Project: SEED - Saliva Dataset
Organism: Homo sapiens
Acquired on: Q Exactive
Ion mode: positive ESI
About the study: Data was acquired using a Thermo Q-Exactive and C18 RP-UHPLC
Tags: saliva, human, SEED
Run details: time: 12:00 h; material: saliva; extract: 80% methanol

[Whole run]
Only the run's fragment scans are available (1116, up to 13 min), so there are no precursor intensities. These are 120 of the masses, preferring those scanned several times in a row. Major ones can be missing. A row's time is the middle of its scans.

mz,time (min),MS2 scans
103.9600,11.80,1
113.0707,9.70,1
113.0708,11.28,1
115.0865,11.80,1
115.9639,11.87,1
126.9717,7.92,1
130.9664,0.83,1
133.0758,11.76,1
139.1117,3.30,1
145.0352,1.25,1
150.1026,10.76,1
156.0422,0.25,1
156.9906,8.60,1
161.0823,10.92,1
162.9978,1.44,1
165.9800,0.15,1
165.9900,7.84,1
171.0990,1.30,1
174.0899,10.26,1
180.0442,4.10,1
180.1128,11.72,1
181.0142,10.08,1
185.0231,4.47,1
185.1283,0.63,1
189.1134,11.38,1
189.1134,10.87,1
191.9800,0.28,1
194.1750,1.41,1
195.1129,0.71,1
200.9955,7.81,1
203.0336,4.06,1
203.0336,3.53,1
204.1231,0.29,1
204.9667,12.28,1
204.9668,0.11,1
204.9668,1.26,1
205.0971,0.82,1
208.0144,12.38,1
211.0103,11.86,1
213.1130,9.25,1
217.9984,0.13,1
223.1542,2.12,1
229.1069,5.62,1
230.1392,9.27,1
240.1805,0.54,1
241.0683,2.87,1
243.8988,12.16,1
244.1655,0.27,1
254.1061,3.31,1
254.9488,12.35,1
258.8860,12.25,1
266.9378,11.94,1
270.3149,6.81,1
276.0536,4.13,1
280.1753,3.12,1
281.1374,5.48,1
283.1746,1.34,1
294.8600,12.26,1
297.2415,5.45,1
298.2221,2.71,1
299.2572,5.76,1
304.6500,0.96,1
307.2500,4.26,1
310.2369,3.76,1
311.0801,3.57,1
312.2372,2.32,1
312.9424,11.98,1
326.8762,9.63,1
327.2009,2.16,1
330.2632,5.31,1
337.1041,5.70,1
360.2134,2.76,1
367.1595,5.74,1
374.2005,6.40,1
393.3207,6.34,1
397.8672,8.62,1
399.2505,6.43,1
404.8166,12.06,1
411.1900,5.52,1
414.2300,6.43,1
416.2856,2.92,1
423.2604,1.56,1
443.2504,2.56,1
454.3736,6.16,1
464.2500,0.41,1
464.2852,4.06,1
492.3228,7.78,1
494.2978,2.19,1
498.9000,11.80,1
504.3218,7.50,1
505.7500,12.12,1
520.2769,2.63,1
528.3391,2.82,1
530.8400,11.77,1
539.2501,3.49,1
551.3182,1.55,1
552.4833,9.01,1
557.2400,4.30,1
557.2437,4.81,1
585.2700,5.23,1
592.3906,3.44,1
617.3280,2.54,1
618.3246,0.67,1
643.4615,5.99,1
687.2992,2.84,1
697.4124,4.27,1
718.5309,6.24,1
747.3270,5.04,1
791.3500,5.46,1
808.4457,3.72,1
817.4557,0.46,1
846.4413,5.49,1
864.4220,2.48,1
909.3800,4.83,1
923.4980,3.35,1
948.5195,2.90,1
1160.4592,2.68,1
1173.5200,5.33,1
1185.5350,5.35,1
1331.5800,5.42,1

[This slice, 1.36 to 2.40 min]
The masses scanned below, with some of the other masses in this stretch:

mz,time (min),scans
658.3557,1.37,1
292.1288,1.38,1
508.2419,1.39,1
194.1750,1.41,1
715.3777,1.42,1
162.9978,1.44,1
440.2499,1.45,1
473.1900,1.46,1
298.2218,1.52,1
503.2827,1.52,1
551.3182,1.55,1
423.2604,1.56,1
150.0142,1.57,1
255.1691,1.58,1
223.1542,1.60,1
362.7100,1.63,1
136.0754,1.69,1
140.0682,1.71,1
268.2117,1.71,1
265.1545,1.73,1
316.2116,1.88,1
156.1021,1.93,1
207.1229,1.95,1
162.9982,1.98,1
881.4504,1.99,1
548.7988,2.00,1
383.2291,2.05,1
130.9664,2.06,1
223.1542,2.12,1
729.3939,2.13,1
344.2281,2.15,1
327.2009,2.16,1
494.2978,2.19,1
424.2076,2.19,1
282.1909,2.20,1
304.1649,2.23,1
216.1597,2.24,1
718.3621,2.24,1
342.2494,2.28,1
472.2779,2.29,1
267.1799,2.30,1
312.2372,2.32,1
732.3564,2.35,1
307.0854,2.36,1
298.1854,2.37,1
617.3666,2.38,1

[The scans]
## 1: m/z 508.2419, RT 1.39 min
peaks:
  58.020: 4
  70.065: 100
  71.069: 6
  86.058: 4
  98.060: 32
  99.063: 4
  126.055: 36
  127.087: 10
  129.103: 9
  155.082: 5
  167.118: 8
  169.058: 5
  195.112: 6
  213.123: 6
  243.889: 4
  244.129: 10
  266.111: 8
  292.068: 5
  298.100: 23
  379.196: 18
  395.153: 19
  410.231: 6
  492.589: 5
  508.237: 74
Small ions: 129.103 C6H13N2O+, 70.065 C4H8N+.

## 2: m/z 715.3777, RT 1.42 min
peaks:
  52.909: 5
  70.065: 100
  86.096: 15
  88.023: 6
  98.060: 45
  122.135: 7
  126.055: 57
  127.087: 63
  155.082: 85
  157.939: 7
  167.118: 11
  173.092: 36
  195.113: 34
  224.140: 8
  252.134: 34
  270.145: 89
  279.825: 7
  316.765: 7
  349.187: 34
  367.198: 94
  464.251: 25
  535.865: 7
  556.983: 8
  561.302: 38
Small ions: 173.092 C7H13N2O3+, 127.087 C6H11N2O+, 86.096 C5H12N+, 70.065 C4H8N+.

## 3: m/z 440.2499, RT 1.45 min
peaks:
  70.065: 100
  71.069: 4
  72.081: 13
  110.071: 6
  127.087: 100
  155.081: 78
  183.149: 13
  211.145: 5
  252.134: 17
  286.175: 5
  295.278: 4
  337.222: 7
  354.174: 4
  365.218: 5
Likely formula C20H33N5O6 ([M+H]+, ion C20H34N5O6+). Likely class: Polypeptides.
Ranked candidates for C20H33N5O6 [M+H]+:
- CCC(C)C(NC(=O)C1CCCN1C(=O)C1CCCN1C(=O)CN)C(=O)NCC(=O)O (in silico), p=0.08
- CC(C)CC(NC(=O)C1CCCN1C(=O)C1CCCN1C(=O)CN)C(=O)NCC(=O)O (in silico), p=0.04
- not listed, p=0.88
Peak formulas, by exact mass:
- 365.218 = C18H29N4O4+
- 337.222 = C17H29N4O3+
- 286.175 = C13H24N3O4+
- 252.134 = C12H18N3O3+
- 211.145 = C11H19N2O2+
- 183.149 = C10H19N2O+
- 155.081 = C7H11N2O2+
- 127.087 = C6H11N2O+
- 110.071 = C5H8N3+
- 72.081 = C4H10N+
- 70.065 = C4H8N+

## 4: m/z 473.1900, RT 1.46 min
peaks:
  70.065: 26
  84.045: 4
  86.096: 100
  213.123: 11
Tentative formulas, best first: C24H29N2O8+ 0.09. Small ions: 86.096 C5H12N+, 70.065 C4H8N+.

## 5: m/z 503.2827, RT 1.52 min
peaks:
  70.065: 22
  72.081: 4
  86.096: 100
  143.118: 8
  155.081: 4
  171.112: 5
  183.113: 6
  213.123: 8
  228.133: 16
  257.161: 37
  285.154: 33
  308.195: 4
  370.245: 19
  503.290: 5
Likely formula C21H38N6O8 ([M+H]+, ion C21H39N6O8+). Likely class: Polypeptides.
Peak formulas, by exact mass:
- 257.161 = C11H21N4O3+
- 228.133 = C10H18N3O3+
- 213.123 = C10H17N2O3+
- 183.113 = C9H15N2O2+
- 155.081 = C7H11N2O2+
- 143.118 = C7H15N2O+
- 86.096 = C5H12N+
- 72.081 = C4H10N+
- 70.065 = C4H8N+

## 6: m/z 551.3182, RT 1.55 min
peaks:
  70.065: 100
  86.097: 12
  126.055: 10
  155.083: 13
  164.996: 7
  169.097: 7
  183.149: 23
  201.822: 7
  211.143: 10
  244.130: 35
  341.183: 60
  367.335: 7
Small ions: 126.055 C6H8NO2+, 86.097 C5H12N+, 70.065 C4H8N+.

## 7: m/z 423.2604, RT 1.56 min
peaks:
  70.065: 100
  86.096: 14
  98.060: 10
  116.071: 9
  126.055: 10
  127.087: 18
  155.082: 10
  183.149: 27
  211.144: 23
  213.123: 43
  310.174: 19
Likely formula C21H34N4O5 ([M+H]+, ion C21H35N4O5+). Likely class: Polypeptides.
Ranked candidates for C21H34N4O5 [M+H]+:
- CC(C)CC(N)C(=O)N1CCCC1C(=O)N1CCCC1C(=O)N1CCCC1C(=O)O (in silico), p=0.12
- CCC(C)C(N)C(=O)N1CCCC1C(=O)N1CCCC1C(=O)N1CCCC1C(=O)O (in silico), p=0.09
- not listed, p=0.79
Peak formulas, by exact mass:
- 310.174 = C15H24N3O4+
- 213.123 = C10H17N2O3+
- 211.144 = C11H19N2O2+
- 183.149 = C10H19N2O+
- 155.082 = C7H11N2O2+
- 127.087 = C6H11N2O+
- 126.055 = C6H8NO2+
- 116.071 = C5H10NO2+
- 98.060 = C5H8NO+
- 86.096 = C5H12N+
- 70.065 = C4H8N+

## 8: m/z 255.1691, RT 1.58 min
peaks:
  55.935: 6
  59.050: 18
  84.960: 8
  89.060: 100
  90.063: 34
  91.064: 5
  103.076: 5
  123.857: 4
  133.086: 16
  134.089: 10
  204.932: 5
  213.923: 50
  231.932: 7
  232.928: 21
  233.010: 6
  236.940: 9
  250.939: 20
Small ions: 103.076 C5H11O2+, 89.060 C4H9O2+, 59.050 C3H7O+.

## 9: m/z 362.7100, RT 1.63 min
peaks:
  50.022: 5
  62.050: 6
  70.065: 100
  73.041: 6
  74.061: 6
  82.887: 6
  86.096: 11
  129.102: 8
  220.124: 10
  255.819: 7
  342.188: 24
Small ions: 86.096 C5H12N+, 74.061 C3H8NO+, 70.065 C4H8N+.

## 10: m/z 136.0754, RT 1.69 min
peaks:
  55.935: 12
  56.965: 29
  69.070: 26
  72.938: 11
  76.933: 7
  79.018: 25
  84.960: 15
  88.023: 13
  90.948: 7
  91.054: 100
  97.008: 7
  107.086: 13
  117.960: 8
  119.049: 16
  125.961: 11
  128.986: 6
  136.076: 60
The ion is C8H10NO+. This scan alone may not settle the call.
Peak formulas, by exact mass:
- 136.076 = precursor
- 119.049 = C8H7O+
- 91.054 = C7H7+
- 79.018 = C5H3O+
- 69.070 = C5H9+

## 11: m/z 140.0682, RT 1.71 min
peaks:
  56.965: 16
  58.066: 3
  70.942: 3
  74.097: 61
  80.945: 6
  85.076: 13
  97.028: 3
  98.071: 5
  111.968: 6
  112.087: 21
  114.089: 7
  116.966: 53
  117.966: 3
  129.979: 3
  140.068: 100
Unknown.

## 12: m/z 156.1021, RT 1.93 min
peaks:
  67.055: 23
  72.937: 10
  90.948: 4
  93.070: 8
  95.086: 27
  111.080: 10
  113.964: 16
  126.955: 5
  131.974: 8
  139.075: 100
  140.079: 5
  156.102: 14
The ion is C8H14NO2+.
Peak formulas, by exact mass:
- 156.102 = precursor
- 139.075 = C8H11O2+
- 111.080 = C7H11O+
- 95.086 = C7H11+
- 93.070 = C7H9+
- 67.055 = C5H7+

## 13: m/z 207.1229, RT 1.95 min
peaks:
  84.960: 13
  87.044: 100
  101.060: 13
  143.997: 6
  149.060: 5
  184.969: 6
Likely formula C9H18O5 ([M+H]+, ion C9H19O5+).
Peak formulas, by exact mass:
- 101.060 = C5H9O2+
- 87.044 = C4H7O2+

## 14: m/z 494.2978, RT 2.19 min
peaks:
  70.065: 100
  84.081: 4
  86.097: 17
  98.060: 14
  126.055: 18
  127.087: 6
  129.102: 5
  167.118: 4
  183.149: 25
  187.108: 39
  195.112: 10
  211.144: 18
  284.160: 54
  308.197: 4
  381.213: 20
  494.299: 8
Likely formula C24H39N5O6 ([M+H]+, ion C24H40N5O6+). Likely class: Polypeptides.
Peak formulas, by exact mass:
- 494.299 = precursor
- 381.213 = C18H29N4O5+
- 308.197 = C16H26N3O3+
- 284.160 = C13H22N3O4+
- 211.144 = C11H19N2O2+
- 195.112 = C10H15N2O2+
- 187.108 = C8H15N2O3+
- 183.149 = C10H19N2O+
- 167.118 = C9H15N2O+
- 129.102 = C6H13N2O+
- 127.087 = C6H11N2O+
- 126.055 = C6H8NO2+
- 98.060 = C5H8NO+
- 86.097 = C5H12N+
- 84.081 = C5H10N+
- 70.065 = C4H8N+

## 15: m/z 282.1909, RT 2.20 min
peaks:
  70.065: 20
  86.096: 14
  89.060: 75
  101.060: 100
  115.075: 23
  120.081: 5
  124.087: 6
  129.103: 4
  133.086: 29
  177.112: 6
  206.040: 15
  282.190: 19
The ion is C12H28NO6+.
Peak formulas, by exact mass:
- 282.190 = precursor
- 177.112 = C8H17O4+
- 133.086 = C6H13O3+
- 115.075 = C6H11O2+
- 101.060 = C5H9O2+
- 89.060 = C4H9O2+

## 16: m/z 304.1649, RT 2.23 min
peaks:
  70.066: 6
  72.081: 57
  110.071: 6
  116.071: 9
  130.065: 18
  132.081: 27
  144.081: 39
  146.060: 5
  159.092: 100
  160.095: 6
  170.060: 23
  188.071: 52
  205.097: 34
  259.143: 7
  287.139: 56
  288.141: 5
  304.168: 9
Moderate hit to Val-trp, c1ccc2c(CC(NC(=O)C(N)C(C)C)C(=O)O)c[nH]c2c1; C16H21N3O3 as [M+H]+. The formula is firmer than the structure. Belongs to Carboxylic acids and derivatives.
Peak formulas, by exact mass:
- 304.168 = precursor
- 287.139 = C16H19N2O3+
- 205.097 = C11H13N2O2+
- 188.071 = C11H10NO2+
- 170.060 = C11H8NO+
- 159.092 = C10H11N2+
- 146.060 = C9H8NO+
- 144.081 = C10H10N+
- 132.081 = C9H10N+
- 130.065 = C9H8N+
- 116.071 = C5H10NO2+
- 110.071 = C5H8N3+
- 72.081 = C4H10N+
- 70.066 = C4H8N+

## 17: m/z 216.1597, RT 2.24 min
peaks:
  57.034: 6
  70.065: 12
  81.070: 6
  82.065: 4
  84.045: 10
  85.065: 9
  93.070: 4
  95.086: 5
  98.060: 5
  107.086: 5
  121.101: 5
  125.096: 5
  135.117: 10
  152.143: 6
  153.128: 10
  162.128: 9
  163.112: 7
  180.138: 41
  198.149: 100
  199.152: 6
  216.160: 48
Level 3: related to the [M+H]+ ion of swainsonine, OC1CN2CCCC(O)C2C1O, with +C3H6 (+42.0470 Da). So [M+H]+ of C11H21NO3. The link is tentative.
Peak formulas, by exact mass:
- 216.160 = precursor
- 198.149 = C11H20NO2+
- 180.138 = C11H18NO+
- 162.128 = C11H16N+
- 152.143 = C10H18N+
- 135.117 = C10H15+
- 121.101 = C9H13+
- 93.070 = C7H9+
- 82.065 = C5H8N+
- 81.070 = C6H9+
- 70.065 = C4H8N+

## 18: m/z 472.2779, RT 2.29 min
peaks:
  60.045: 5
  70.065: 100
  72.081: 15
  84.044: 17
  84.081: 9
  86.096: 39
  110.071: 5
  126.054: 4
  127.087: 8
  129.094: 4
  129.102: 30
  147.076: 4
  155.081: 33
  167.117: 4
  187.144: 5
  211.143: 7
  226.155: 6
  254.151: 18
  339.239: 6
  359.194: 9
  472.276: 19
Tentative composition C21H38N5O7+.
Peak formulas, by exact mass:
- 472.276 = precursor
- 254.151 = C12H20N3O3+
- 226.155 = C11H20N3O2+
- 211.143 = C11H19N2O2+
- 187.144 = C9H19N2O2+
- 167.117 = C9H15N2O+
- 155.081 = C7H11N2O2+
- 147.076 = C5H11N2O3+
- 129.102 = C6H13N2O+
- 127.087 = C6H11N2O+
- 126.054 = C6H8NO2+
- 110.071 = C5H8N3+
- 86.096 = C5H12N+
- 84.081 = C5H10N+
- 84.044 = C4H6NO+
- 72.081 = C4H10N+
- 70.065 = C4H8N+
- 60.045 = C2H6NO+

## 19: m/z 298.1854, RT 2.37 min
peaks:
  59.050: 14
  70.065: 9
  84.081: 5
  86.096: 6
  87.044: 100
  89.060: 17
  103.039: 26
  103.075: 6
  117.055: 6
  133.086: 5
Tentative composition C12H28NO7+.
Peak formulas, by exact mass:
- 133.086 = C6H13O3+
- 117.055 = C5H9O3+
- 103.075 = C5H11O2+
- 103.039 = C4H7O3+
- 89.060 = C4H9O2+
- 87.044 = C4H7O2+
- 59.050 = C3H7O+

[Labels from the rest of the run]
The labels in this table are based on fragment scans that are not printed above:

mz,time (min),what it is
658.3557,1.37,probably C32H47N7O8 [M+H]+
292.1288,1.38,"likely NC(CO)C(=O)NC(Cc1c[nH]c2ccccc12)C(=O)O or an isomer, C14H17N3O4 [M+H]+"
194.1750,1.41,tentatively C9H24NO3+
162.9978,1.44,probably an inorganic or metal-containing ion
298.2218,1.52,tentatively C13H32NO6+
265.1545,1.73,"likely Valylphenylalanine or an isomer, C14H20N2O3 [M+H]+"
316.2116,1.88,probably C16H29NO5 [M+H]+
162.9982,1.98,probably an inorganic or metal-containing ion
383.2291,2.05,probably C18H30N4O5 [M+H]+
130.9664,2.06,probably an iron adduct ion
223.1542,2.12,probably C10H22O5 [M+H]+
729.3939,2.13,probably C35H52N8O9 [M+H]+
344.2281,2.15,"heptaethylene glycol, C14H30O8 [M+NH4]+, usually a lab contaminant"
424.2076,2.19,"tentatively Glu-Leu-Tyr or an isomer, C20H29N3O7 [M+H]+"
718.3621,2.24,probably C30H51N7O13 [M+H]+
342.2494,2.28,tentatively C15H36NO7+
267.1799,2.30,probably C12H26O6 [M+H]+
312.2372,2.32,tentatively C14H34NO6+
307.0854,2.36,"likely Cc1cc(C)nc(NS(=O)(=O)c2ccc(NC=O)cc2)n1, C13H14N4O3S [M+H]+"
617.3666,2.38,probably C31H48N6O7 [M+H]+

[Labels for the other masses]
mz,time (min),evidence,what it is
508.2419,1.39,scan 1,no label
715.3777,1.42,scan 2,no label
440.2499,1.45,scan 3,probably C20H33N5O6 [M+H]+
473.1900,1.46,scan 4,no label
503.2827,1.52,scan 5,probably C21H38N6O8 [M+H]+
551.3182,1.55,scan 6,no label
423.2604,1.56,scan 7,probably C21H34N4O5 [M+H]+
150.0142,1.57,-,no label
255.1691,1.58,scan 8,no label
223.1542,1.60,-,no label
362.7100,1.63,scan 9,no label
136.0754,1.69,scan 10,probably C8H10NO+
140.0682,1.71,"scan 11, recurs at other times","no label (perhaps background, or a peak's tail)"
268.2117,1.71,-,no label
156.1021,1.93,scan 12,C8H14NO2+
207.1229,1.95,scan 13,probably C9H18O5 [M+H]+
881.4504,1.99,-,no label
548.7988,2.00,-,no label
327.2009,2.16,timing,"probably [M+H]+ of the molecule that gives 344.2281 (heptaethylene glycol), usually a lab contaminant"
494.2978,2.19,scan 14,probably C24H39N5O6 [M+H]+
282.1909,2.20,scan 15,C12H28NO6+
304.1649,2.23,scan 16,"tentatively Val-trp or an isomer, C16H21N3O3 [M+H]+"
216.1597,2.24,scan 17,probably C11H21NO3 [M+H]+
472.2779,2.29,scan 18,tentatively C21H38N5O7+
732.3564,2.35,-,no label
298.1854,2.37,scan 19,tentatively C12H28NO7+

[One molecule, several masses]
- At 2.15 min, 2 masses probably come from one molecule, heptaethylene glycol (C14H30O8), usually a lab contaminant: 344.2281 [M+NH4]+ and 327.2009 [M+H]+.